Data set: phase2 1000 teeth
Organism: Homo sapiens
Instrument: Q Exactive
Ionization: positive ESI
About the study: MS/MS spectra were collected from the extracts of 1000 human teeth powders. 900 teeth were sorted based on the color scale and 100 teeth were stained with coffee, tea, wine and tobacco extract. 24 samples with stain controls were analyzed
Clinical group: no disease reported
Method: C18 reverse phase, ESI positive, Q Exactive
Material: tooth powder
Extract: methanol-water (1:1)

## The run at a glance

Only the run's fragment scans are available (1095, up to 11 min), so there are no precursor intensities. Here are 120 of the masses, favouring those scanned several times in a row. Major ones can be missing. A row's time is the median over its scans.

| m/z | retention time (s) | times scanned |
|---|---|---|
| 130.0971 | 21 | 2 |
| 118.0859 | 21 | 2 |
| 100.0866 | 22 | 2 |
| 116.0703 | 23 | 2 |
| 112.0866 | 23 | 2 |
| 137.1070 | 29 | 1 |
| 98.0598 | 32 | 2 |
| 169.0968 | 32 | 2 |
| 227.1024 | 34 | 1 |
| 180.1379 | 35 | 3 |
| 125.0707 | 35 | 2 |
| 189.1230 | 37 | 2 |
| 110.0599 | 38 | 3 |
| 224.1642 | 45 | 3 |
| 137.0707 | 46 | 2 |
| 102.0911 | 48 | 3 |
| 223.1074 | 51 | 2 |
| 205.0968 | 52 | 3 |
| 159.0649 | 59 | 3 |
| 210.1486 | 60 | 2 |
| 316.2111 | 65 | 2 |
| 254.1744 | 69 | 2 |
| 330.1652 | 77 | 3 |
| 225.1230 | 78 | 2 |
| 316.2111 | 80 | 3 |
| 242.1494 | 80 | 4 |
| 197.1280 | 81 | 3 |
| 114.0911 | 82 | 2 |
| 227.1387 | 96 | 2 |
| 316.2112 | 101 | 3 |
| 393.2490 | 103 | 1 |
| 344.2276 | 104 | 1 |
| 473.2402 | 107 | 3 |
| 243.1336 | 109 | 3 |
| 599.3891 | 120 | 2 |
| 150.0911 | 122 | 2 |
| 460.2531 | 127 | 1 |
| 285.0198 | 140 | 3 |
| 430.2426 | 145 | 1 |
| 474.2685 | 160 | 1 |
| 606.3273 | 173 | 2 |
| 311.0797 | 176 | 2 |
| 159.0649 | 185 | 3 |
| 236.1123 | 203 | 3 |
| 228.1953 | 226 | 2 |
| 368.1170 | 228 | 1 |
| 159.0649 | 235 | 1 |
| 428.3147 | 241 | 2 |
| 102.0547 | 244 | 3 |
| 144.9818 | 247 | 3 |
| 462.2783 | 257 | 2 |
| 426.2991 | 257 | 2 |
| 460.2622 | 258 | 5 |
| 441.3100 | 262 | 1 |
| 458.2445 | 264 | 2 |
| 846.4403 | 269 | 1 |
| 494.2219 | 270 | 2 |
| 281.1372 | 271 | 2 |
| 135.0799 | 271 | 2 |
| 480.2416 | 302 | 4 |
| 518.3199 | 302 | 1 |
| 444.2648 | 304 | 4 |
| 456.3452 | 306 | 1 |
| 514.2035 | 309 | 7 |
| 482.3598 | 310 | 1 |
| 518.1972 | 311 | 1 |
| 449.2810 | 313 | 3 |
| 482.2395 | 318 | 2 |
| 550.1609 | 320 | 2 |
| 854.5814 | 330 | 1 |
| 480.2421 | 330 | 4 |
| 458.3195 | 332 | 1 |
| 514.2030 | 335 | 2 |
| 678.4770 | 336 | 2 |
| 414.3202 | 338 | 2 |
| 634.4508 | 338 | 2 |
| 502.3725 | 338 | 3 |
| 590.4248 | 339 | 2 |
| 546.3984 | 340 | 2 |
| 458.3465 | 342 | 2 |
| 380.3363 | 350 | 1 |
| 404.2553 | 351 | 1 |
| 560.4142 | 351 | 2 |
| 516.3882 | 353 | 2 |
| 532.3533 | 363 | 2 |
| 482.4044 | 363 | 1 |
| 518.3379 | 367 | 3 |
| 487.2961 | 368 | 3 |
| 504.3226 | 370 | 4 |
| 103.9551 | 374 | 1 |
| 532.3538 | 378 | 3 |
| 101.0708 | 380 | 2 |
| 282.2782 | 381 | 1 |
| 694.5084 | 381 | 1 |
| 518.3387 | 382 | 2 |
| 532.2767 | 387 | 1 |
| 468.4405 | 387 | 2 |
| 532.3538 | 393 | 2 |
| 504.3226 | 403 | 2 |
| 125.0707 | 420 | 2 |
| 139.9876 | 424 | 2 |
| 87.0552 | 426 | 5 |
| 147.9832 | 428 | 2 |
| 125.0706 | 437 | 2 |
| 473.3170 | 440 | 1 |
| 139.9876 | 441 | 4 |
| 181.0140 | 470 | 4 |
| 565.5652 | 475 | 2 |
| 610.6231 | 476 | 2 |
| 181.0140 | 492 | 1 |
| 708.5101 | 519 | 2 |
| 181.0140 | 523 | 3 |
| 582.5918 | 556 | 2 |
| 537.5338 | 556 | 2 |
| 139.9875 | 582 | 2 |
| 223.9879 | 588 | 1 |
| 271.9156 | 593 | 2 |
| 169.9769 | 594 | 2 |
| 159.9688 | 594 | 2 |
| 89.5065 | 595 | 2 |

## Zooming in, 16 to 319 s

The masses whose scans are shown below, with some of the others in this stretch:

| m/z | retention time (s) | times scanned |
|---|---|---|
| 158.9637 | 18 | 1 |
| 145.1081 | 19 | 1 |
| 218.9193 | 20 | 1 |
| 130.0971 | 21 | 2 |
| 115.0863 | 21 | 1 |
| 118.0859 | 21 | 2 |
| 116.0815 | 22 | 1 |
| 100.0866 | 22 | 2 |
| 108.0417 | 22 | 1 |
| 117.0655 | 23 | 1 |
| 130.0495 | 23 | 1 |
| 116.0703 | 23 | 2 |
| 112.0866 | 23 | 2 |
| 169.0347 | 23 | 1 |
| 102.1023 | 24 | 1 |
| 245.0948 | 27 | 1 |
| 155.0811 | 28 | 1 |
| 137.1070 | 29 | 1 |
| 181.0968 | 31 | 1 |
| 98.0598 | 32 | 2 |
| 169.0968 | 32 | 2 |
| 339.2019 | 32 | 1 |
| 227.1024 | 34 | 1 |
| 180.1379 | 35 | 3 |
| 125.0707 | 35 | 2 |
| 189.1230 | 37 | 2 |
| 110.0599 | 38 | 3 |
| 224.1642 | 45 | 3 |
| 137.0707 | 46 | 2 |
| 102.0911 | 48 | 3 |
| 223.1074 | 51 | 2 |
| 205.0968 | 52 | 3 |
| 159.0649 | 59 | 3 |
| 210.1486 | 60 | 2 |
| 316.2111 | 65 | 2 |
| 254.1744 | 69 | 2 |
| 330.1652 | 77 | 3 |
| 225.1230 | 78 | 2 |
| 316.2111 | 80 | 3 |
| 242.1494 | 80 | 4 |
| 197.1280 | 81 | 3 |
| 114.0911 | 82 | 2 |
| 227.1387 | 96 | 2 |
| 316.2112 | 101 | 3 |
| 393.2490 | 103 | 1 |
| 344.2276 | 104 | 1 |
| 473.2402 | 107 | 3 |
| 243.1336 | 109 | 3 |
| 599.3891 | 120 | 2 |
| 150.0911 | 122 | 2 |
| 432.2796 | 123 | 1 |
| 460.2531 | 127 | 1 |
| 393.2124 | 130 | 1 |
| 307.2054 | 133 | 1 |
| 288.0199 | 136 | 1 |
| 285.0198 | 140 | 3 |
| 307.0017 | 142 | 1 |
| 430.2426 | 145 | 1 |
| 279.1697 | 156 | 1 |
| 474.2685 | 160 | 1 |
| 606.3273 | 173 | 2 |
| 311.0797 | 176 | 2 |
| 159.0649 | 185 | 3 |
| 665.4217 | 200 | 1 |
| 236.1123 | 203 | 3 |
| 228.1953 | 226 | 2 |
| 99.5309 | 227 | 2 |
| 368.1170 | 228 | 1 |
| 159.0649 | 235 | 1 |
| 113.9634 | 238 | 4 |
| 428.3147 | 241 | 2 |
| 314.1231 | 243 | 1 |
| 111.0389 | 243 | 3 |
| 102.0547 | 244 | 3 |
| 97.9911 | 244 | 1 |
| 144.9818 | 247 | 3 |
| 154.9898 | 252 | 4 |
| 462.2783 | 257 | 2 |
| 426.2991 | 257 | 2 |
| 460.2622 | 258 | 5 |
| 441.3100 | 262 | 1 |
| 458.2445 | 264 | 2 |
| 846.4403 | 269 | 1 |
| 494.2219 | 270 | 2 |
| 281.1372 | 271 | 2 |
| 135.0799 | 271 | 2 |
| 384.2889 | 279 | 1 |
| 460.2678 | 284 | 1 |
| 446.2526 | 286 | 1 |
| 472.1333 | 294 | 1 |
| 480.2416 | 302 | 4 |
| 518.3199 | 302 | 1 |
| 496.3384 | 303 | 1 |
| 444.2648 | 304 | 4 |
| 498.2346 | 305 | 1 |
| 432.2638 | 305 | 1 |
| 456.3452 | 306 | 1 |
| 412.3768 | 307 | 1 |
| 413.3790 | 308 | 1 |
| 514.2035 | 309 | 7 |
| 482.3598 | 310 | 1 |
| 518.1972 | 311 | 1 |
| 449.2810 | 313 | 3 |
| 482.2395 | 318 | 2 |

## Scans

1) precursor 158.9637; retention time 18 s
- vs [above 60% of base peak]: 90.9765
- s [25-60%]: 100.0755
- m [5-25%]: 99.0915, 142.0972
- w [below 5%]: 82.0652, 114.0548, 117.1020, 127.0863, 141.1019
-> No annotation.

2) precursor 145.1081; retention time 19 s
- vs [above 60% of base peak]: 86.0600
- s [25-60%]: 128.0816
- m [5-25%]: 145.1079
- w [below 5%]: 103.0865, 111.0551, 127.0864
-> [M+H]+ of C5H12N4O, probably 4-guanidinobutanamide, NC(=O)CCCN=C(N)N.
Peak formulas, by exact mass:
  m/z 145.1079 precursor
  m/z 128.0816 C5H10N3O+ (NH3 lost)
  m/z 86.0600 C4H8NO+ (CH5N3 lost)
Ranked candidates for C5H12N4O [M+H]+:
  0.86 4-guanidinobutanamide, NC(=O)CCCN=C(N)N
  0.04 4-(hydrazinylmethylideneamino)butanamide, NN=CNCCCC(N)=O
  0.10 none of these

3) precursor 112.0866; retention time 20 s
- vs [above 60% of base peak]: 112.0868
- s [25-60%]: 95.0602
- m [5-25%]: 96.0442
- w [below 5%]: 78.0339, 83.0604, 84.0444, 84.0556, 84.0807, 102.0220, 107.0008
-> [M+H]+ of C5H9N3, probably Histamine, NCCc1c[nH]cn1.
Peak formulas, by exact mass:
  m/z 112.0868 precursor
  m/z 95.0602 C5H7N2+ (NH3 lost)
  m/z 84.0556 C3H6N3+ (C2H4 lost)
Ranked candidates for C5H9N3 [M+H]+:
  0.81 Histamine, NCCc1c[nH]cn1
  0.19 none of these

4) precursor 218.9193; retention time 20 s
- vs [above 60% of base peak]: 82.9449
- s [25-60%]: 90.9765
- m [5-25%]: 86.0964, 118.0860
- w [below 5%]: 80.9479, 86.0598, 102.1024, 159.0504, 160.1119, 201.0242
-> Best ion formula, uncertain: C3HCl2F3NaO2+.
Peak formulas, by exact mass:
  m/z 82.9449 CHCl2+
Ranked candidates for C3HCl2F3O2 [M+Na]+:
  0.36 dichloromethyl 2,2,2-trifluoroacetate, O=C(OC(Cl)Cl)C(F)(F)F
  0.64 none of these

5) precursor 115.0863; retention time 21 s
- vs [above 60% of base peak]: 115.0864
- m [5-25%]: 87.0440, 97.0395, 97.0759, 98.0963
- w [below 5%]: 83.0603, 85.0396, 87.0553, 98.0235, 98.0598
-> Likely formula C5H10N2O ([M+H]+, ion C5H11N2O+).

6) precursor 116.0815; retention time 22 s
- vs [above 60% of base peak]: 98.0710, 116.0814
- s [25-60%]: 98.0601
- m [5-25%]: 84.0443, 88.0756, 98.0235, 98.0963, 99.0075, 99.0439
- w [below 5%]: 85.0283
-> Likely formula C4H9N3O ([M+H]+, ion C4H10N3O+).

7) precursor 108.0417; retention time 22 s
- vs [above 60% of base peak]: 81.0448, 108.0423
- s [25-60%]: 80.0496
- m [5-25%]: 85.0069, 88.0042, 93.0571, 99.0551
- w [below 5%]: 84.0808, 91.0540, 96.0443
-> No annotation.

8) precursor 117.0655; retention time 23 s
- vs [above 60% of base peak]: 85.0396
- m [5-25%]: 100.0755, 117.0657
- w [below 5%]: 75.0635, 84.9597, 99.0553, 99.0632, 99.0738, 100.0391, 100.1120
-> Likely formula C4H8N2O2 ([M+H]+, ion C4H9N2O2+).
Peak formulas, by exact mass:
  m/z 117.0657 precursor
  m/z 85.0396 C3H5N2O+ (CH4O lost)
Ranked candidates for C4H8N2O2 [M+H]+:
  0.07 4-methoxyimidazolidin-2-one, COC1CNC(=O)N1
  0.05 methyl 3-amino-3-iminopropanoate, COC(=O)CC(=N)N
  0.88 none of these

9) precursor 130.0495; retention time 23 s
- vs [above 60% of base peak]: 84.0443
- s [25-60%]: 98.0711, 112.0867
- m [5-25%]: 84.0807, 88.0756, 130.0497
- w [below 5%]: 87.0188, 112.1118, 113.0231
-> [M+H]+ of C5H7NO3, probably Pyroglutamic acid, O=C1CCC(C(=O)O)N1. Likely class: Carboxylic acids and derivatives.
Peak formulas, by exact mass:
  m/z 130.0497 precursor
  m/z 84.0443 C4H6NO+ (CH2O2 lost)
Ranked candidates:
  0.76 Pyroglutamic acid, O=C1CCC(C(=O)O)N1 as [M+H]+
  0.05 glutamic acid, NC(CCC(=O)O)C(=O)O as [M+H-H2O]+
  0.19 none of these

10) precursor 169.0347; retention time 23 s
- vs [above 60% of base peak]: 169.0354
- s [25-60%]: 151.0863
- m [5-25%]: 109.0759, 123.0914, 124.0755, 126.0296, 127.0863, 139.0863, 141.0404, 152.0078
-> Best ion formula, uncertain: C5H5N4O3+.

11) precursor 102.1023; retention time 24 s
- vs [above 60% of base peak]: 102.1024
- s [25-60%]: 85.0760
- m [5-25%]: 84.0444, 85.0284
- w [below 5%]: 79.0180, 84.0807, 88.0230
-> Likely formula C4H11N3 ([M+H]+, ion C4H12N3+).
Peak formulas, by exact mass:
  m/z 102.1024 precursor
  m/z 85.0760 C4H9N2+ (NH3 lost)
Ranked candidates for C4H11N3 [M+H]+:
  0.11 2-propylguanidine, CCCN=C(N)N
  0.89 none of these

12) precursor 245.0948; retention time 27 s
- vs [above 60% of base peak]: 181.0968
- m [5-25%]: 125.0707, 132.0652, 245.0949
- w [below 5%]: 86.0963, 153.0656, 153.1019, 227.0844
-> Tentatively Cyclo(L-Pro-OMet), C[S+]([O-])CCC1NC(=O)C2CCCN2C1=O or a related isomer (C10H16N2O3S, [M+H]+). Likely class: Carboxylic acids and derivatives.
Peak formulas, by exact mass:
  m/z 245.0949 precursor
  m/z 227.0844 C10H15N2O2S+ (H2O lost)
  m/z 181.0968 C9H13N2O2+ (CH4OS lost)
  m/z 132.0652 C5H10NO3+
  m/z 125.0707 C6H9N2O+
  m/z 86.0963 C5H12N+

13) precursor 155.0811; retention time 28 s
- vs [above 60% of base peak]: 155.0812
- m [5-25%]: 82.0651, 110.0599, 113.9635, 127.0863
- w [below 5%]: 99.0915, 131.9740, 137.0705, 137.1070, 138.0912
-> Likely Cyclo-prolylglycine, O=C1NCC(=O)N2CCCC12 or a close isomer (C7H10N2O2, [M+H]+).
Peak formulas, by exact mass:
  m/z 155.0812 precursor
  m/z 137.0705 C7H9N2O+ (H2O lost)
  m/z 127.0863 C6H11N2O+ (CO lost)
  m/z 110.0599 C6H8NO+ (CH3NO lost)
  m/z 99.0915 C5H11N2+ (C2O2 lost)
  m/z 82.0651 C5H8N+ (C2H3NO2 lost)

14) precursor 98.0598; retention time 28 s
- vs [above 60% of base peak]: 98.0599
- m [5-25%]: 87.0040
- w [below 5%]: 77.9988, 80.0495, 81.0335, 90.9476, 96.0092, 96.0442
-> Likely formula C5H7NO ([M+H]+, ion C5H8NO+).

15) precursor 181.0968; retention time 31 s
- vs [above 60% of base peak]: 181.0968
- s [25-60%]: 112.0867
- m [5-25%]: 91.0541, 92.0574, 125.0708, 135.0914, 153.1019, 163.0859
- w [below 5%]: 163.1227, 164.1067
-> The ion is C9H13N2O2+.

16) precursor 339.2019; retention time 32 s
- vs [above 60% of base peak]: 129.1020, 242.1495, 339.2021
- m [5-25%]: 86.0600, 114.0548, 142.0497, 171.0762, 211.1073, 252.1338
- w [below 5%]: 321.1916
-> Likely formula C16H26N4O4 ([M+H]+, ion C16H27N4O4+).
Peak formulas, by exact mass:
  m/z 339.2021 precursor
  m/z 321.1916 C16H25N4O3+ (H2O lost)
  m/z 252.1338 C12H18N3O3+ (C4H9NO lost)
  m/z 242.1495 C11H20N3O3+ (C5H7NO lost)
  m/z 211.1073 C10H15N2O3+
  m/z 171.0762 C7H11N2O3+
  m/z 142.0497 C6H8NO3+
  m/z 129.1020 C6H13N2O+
  m/z 114.0548 C5H8NO2+
  m/z 86.0600 C4H8NO+

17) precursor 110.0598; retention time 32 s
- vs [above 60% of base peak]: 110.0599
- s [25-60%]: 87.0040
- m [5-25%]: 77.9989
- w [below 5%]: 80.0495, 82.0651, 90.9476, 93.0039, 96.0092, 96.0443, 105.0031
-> Best ion formula, uncertain: C6H8NO+.

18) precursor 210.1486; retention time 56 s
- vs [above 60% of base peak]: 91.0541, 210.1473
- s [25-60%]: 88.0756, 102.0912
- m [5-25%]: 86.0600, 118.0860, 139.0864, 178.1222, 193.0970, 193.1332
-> The ion is C12H20NO2+. Likely class: Benzene and substituted derivatives.
Peak formulas, by exact mass:
  m/z 210.1473 precursor
  m/z 178.1222 C11H16NO+ (CH4O lost)
  m/z 118.0860 C5H12NO2+ (C7H8 lost)
  m/z 102.0912 C5H12NO+
  m/z 91.0541 C7H7+
  m/z 88.0756 C4H10NO+
  m/z 86.0600 C4H8NO+
Ranked candidates:
  0.34 2-methoxy-N-(2-phenylmethoxyethyl)ethanamine, COCCNCCOCc1ccccc1 as [M+H]+
  0.06 benzyl-bis(2-hydroxyethyl)-methylazanium, C[N+](CCO)(CCO)Cc1ccccc1 as [M]+
  0.06 2-[benzyl(2-methoxyethyl)amino]ethanol, COCCN(CCO)Cc1ccccc1 as [M+H]+
  0.54 none of these

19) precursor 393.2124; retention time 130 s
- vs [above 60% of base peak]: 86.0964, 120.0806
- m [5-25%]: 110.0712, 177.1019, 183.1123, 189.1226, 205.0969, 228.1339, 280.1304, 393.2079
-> Likely formula C19H28N4O5 ([M+H]+, ion C19H29N4O5+).
Peak formulas, by exact mass:
  m/z 228.1339 C10H18N3O3+
  m/z 205.0969 C11H13N2O2+
  m/z 189.1226 C8H17N2O3+
  m/z 183.1123 C9H15N2O2+
  m/z 177.1019 C10H13N2O+
  m/z 120.0806 C8H10N+
  m/z 110.0712 C5H8N3+
  m/z 86.0964 C5H12N+

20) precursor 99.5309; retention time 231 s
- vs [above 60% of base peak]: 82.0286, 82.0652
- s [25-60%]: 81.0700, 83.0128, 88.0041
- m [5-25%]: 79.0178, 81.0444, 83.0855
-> Unknown.

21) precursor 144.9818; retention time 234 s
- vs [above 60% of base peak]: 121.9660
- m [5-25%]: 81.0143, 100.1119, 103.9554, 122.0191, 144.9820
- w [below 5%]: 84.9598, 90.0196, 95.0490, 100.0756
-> Likely inorganic or metal-containing ion.

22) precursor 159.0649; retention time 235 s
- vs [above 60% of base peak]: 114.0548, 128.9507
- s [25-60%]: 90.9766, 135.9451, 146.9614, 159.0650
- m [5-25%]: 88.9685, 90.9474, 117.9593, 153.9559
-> Likely inorganic or metal-containing ion. This scan alone may not settle the call.

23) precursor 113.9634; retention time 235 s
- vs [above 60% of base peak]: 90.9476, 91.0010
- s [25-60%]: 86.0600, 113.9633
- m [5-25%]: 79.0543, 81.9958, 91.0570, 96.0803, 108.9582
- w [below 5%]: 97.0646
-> No annotation.

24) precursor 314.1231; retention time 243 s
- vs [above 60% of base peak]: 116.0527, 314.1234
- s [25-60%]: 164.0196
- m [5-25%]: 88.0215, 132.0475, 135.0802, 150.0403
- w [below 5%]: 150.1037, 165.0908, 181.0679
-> Tentative formulas, best first: C15H24NO2S2+ 0.81. If right, neutral C15H23NO2S2, [M+H]+. If C15H24NO2S2+: peaks explained: 181.0679 C10H13OS+, 165.0908 C10H13O2+, 164.0196 C5H10NOS2+, 150.0403 C5H12NS2+, 135.0802 C9H11O+, 132.0475 C5H10NOS+, 116.0527 C5H10NS+, 88.0215 C3H6NS+.

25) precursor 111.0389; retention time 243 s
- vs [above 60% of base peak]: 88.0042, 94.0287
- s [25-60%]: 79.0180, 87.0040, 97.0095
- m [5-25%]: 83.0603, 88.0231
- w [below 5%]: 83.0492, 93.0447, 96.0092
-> Not annotated.

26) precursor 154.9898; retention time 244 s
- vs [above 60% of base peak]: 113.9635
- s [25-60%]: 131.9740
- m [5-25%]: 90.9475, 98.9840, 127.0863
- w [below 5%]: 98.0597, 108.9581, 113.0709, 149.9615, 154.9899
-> Likely inorganic or metal-containing ion.

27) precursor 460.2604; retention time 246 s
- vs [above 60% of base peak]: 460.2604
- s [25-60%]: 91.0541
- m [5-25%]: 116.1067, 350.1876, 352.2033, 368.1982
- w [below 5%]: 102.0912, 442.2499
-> Best ion formula, uncertain: C28H39KNO2+. Another ion of the same compound would help confirm this.
Peak formulas, by exact mass:
  m/z 460.2604 precursor
  m/z 442.2499 C28H37KNO+ (H2O lost)
  m/z 368.1982 C21H31KNO2+ (C7H8 lost)
  m/z 352.2033 C21H31KNO+
  m/z 350.1876 C21H29KNO+
  m/z 116.1067 C6H14NO+
  m/z 91.0541 C7H7+

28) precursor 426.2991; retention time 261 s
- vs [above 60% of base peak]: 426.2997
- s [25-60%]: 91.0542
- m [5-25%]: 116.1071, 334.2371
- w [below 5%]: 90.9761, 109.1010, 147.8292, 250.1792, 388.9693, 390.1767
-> Likely formula C27H40NO3 ([M]+, ion C27H40NO3+).
Peak formulas, by exact mass:
  m/z 426.2997 precursor
  m/z 334.2371 C20H32NO3+ (C7H8 lost)
  m/z 250.1792 C15H24NO2+
  m/z 116.1071 C6H14NO+
  m/z 91.0542 C7H7+

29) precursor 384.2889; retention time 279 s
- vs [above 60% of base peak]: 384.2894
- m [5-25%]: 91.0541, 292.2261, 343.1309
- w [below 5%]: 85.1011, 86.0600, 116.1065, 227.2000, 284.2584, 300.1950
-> The ion is C25H38NO2+. Likely class: Benzene and substituted derivatives.
Peak formulas, by exact mass:
  m/z 384.2894 precursor
  m/z 300.1950 C19H26NO2+ (C6H12 lost)
  m/z 292.2261 C18H30NO2+ (C7H8 lost)
  m/z 284.2584 C17H34NO2+
  m/z 91.0541 C7H7+
  m/z 86.0600 C4H8NO+
  m/z 85.1011 C6H13+

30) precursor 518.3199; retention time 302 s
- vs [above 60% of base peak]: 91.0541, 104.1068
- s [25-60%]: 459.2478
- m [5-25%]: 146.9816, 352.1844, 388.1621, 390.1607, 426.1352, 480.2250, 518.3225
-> A weak lead: LPC 16:0, C24H50NO7P, [M+Na]+. This scan alone may not settle the call.
Peak formulas, by exact mass:
  m/z 518.3225 precursor
  m/z 459.2478 C21H41NaO7P+ (C3H9N lost)
  m/z 352.1844 C13H32NNaO6P+
  m/z 146.9816 C2H5NaO4P+
  m/z 104.1068 C5H14NO+
  m/z 91.0541 C7H7+

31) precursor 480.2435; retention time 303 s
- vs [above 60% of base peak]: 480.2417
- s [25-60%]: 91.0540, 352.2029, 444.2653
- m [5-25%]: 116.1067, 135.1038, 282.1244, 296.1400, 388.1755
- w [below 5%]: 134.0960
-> Fragments with one fitting formula: 134.0960 C9H12N+, 116.1067 C6H14NO+, 91.0540 C7H7+. Commonly read as 91.0540 (benzyl or tropylium), though other structures fit.

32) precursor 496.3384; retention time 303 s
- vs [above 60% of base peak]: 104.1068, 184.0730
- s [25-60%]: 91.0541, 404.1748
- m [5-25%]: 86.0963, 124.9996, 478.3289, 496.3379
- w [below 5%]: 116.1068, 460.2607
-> Comes out with scan 30, and together they fit one molecule, C24H50NO7P, as [M+Na]+ there and [M+H]+ here. [M+H]+ of LPC 16:0, C24H50NO7P (rule-based lipid annotation).
Peak formulas, by exact mass:
  m/z 496.3379 precursor
  m/z 478.3289 C24H49NO6P+ (H2O lost)
  m/z 184.0730 C5H15NO4P+
  m/z 124.9996 C2H6O4P+
  m/z 116.1068 C6H14NO+
  m/z 104.1068 C5H14NO+
  m/z 91.0541 C7H7+
  m/z 86.0963 C5H12N+

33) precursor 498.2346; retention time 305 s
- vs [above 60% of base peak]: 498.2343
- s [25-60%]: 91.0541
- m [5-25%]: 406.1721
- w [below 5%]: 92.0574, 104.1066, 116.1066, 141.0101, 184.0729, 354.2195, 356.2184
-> Fragments with one fitting formula: 116.1066 C6H14NO+, 104.1066 C5H14NO+, 91.0541 C7H7+. Commonly read as 91.0541 (benzyl or tropylium), though other structures fit.

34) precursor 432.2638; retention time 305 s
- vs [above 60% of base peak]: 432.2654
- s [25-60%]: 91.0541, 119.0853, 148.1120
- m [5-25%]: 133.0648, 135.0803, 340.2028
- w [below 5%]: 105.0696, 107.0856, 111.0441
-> Tentative formulas, best first: C27H34N3O2+ 0.87. If right, neutral C27H33N3O2, [M+H]+. If C27H34N3O2+: assigned ions: 340.2028 C20H26N3O2+, 148.1120 C10H14N+, 135.0803 C9H11O+, 133.0648 C9H9O+, 119.0853 C9H11+, 111.0441 C6H7O2+, 91.0541 C7H7+.

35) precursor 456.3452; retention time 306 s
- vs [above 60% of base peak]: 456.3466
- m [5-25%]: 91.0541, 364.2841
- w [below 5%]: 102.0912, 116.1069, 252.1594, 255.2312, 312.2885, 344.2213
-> Likely formula C29H46NO3 ([M]+, ion C29H46NO3+).
Peak formulas, by exact mass:
  m/z 456.3466 precursor
  m/z 364.2841 C22H38NO3+ (C7H8 lost)
  m/z 344.2213 C21H30NO3+
  m/z 312.2885 C19H38NO2+
  m/z 255.2312 C16H31O2+
  m/z 116.1069 C6H14NO+
  m/z 102.0912 C5H12NO+
  m/z 91.0541 C7H7+
Ranked candidates for C29H46NO3 [M]+:
  0.21 CC(C)(C)CC(C)(C)c1ccc(OCCOCCOCC[N+](C)(C)Cc2ccccc2)cc1 (in silico)
  0.79 none of these

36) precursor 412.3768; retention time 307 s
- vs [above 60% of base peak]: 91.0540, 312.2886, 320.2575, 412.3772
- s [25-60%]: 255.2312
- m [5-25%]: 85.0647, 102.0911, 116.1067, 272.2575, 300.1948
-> Likely formula C25H49NO3 ([M+H]+, ion C25H50NO3+). This scan alone may not settle the call.
Peak formulas, by exact mass:
  m/z 412.3772 precursor
  m/z 312.2886 C19H38NO2+
  m/z 272.2575 C16H34NO2+
  m/z 255.2312 C16H31O2+
  m/z 116.1067 C6H14NO+
  m/z 102.0911 C5H12NO+
  m/z 91.0540 C7H7+
  m/z 85.0647 C5H9O+
Ranked candidates for C25H49NO3 [M+H]+:
  0.15 CCCCCCCCCCCCCC(=O)OCCN1C(C)(C)CC(O)CC1(C)C (in silico)
  0.85 none of these

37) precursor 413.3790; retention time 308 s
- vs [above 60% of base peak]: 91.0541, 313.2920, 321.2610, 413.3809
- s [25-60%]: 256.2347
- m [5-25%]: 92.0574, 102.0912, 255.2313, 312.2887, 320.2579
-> Fragments with one fitting formula: 102.0912 C5H12NO+, 91.0541 C7H7+. Commonly read as 91.0541 (benzyl or tropylium), though other structures fit.

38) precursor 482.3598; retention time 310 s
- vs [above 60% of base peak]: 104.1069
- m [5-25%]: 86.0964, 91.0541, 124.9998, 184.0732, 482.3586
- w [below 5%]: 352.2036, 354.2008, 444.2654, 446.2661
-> Likely the lipid LPC O-16:0 (C24H52NO6P, [M+H]+).
Peak formulas, by exact mass:
  m/z 482.3586 precursor
  m/z 184.0732 C5H15NO4P+
  m/z 124.9998 C2H6O4P+
  m/z 104.1069 C5H14NO+
  m/z 91.0541 C7H7+
  m/z 86.0964 C5H12N+

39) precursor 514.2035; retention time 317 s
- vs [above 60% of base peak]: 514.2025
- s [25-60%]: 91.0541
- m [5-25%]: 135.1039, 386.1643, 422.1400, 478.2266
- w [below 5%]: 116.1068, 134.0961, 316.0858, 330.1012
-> The ion is C25H33NNaO9+. Another ion of the same compound would help confirm this.

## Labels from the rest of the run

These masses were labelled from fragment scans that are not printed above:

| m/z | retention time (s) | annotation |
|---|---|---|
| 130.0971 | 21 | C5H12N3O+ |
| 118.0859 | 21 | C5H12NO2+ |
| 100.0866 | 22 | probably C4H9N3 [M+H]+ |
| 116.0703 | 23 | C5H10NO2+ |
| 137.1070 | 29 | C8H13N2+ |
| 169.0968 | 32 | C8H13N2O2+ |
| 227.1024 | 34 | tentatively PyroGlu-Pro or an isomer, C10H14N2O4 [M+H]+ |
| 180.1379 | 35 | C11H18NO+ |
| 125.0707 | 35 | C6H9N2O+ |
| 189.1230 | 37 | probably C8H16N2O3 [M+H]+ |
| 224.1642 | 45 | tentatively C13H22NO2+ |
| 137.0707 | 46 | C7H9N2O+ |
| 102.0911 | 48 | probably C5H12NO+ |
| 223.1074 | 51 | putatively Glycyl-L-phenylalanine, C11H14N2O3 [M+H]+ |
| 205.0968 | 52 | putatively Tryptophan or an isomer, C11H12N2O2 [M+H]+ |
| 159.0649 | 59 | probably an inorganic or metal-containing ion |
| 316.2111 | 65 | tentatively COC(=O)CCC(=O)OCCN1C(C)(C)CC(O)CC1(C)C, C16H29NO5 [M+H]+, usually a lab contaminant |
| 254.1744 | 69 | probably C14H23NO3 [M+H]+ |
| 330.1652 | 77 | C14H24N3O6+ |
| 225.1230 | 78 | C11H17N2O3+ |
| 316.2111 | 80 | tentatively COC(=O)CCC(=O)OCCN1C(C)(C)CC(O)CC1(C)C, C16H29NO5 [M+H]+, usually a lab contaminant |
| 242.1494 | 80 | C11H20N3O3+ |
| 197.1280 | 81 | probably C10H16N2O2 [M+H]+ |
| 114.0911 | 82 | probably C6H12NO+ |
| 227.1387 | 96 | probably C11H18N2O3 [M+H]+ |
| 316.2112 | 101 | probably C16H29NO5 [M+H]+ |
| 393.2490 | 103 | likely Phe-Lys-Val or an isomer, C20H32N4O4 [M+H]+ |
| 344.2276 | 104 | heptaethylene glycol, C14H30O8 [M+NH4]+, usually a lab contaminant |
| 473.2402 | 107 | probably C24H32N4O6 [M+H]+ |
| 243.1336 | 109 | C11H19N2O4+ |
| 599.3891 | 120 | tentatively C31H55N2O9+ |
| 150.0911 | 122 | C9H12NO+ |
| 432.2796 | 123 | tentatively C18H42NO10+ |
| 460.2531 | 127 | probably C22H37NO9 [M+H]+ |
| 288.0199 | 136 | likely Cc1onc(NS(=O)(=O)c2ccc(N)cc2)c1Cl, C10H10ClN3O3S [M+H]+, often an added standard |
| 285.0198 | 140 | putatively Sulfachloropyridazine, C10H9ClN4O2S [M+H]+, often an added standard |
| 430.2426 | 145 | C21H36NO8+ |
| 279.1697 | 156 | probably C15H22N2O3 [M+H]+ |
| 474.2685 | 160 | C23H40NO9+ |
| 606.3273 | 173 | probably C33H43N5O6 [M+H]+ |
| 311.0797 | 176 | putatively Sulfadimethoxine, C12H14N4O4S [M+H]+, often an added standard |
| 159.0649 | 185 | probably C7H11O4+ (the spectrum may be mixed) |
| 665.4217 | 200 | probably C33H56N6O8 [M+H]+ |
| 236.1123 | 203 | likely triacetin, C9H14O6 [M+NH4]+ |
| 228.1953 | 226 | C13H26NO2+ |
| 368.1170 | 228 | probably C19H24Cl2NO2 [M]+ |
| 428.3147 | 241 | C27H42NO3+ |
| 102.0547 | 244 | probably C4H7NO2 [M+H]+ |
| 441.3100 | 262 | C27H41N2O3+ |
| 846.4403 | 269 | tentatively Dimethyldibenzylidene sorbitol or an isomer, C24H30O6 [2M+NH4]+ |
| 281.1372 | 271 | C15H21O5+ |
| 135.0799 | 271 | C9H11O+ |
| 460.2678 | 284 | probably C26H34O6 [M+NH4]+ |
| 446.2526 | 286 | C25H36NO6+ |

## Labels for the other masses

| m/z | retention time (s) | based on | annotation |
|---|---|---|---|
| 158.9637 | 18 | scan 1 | unlabelled |
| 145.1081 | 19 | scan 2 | likely 4-guanidinobutanamide, C5H12N4O [M+H]+ |
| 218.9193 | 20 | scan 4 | tentatively C3HCl2F3NaO2+ |
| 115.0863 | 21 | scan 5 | probably C5H10N2O [M+H]+ |
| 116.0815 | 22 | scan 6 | probably C4H9N3O [M+H]+ |
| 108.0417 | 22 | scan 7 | unlabelled |
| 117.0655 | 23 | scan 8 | probably C4H8N2O2 [M+H]+ |
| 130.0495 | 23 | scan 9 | likely Pyroglutamic acid, C5H7NO3 [M+H]+ |
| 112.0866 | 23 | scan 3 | likely Histamine, C5H9N3 [M+H]+ |
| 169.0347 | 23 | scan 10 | tentatively C5H5N4O3+ |
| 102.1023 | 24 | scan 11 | probably C4H11N3 [M+H]+ |
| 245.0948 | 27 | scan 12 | tentatively Cyclo(L-Pro-OMet) or an isomer, C10H16N2O3S [M+H]+ |
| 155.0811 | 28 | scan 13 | likely Cyclo-prolylglycine or an isomer, C7H10N2O2 [M+H]+ |
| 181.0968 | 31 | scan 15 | probably C9H13N2O2+ |
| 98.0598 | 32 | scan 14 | probably C5H7NO [M+H]+ |
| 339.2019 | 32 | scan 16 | probably C16H26N4O4 [M+H]+ |
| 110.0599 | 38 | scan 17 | tentatively C6H8NO+ |
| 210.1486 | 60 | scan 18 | C12H20NO2+ |
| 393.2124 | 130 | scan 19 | probably C19H28N4O5 [M+H]+ |
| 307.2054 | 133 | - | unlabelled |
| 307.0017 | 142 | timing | probably [M+Na]+ of the molecule that gives 285.0198 (putatively Sulfachloropyridazine), often an added standard |
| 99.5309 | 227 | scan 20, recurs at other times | unlabelled (perhaps background, or a peak's tail) |
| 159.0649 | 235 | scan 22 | probably an inorganic or metal-containing ion |
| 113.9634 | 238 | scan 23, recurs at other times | unlabelled (perhaps background, or a peak's tail) |
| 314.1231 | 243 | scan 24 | unlabelled |
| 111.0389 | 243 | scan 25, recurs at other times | unlabelled (perhaps background, or a peak's tail) |
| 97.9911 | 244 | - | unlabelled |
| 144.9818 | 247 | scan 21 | probably an inorganic or metal-containing ion |
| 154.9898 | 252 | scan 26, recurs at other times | probably an inorganic or metal-containing ion (perhaps background, or a peak's tail) |
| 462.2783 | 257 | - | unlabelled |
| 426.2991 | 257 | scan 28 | probably C27H40NO3 [M]+ |
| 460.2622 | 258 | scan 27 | tentatively C28H39KNO2+ |
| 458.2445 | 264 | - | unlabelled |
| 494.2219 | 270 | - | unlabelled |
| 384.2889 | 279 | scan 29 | C25H38NO2+ |
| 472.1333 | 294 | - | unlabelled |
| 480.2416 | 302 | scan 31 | unlabelled |
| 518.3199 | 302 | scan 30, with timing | probably [M+Na]+ of the molecule that gives 496.3384 (LPC 16:0) |
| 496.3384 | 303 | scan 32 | LPC 16:0, C24H50NO7P [M+H]+ |
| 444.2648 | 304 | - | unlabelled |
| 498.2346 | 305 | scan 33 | unlabelled |
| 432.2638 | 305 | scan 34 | unlabelled |
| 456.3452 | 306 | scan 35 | probably C29H46NO3 [M]+ |
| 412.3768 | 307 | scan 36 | probably C25H49NO3 [M+H]+ |
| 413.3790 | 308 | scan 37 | unlabelled |
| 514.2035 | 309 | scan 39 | probably C25H33NNaO9+ |
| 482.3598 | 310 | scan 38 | likely LPC O-16:0, C24H52NO6P [M+H]+ |
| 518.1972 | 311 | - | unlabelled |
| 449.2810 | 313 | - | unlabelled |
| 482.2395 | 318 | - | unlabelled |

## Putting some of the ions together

- At 140 s, 2 masses probably come from one molecule, putatively Sulfachloropyridazine (C10H9ClN4O2S), often an added standard: 285.0198 [M+H]+ and 307.0017 [M+Na]+.
- At 303 s, 2 masses probably come from one molecule, LPC 16:0 (C24H50NO7P): 496.3384 [M+H]+ and 518.3199 [M+Na]+.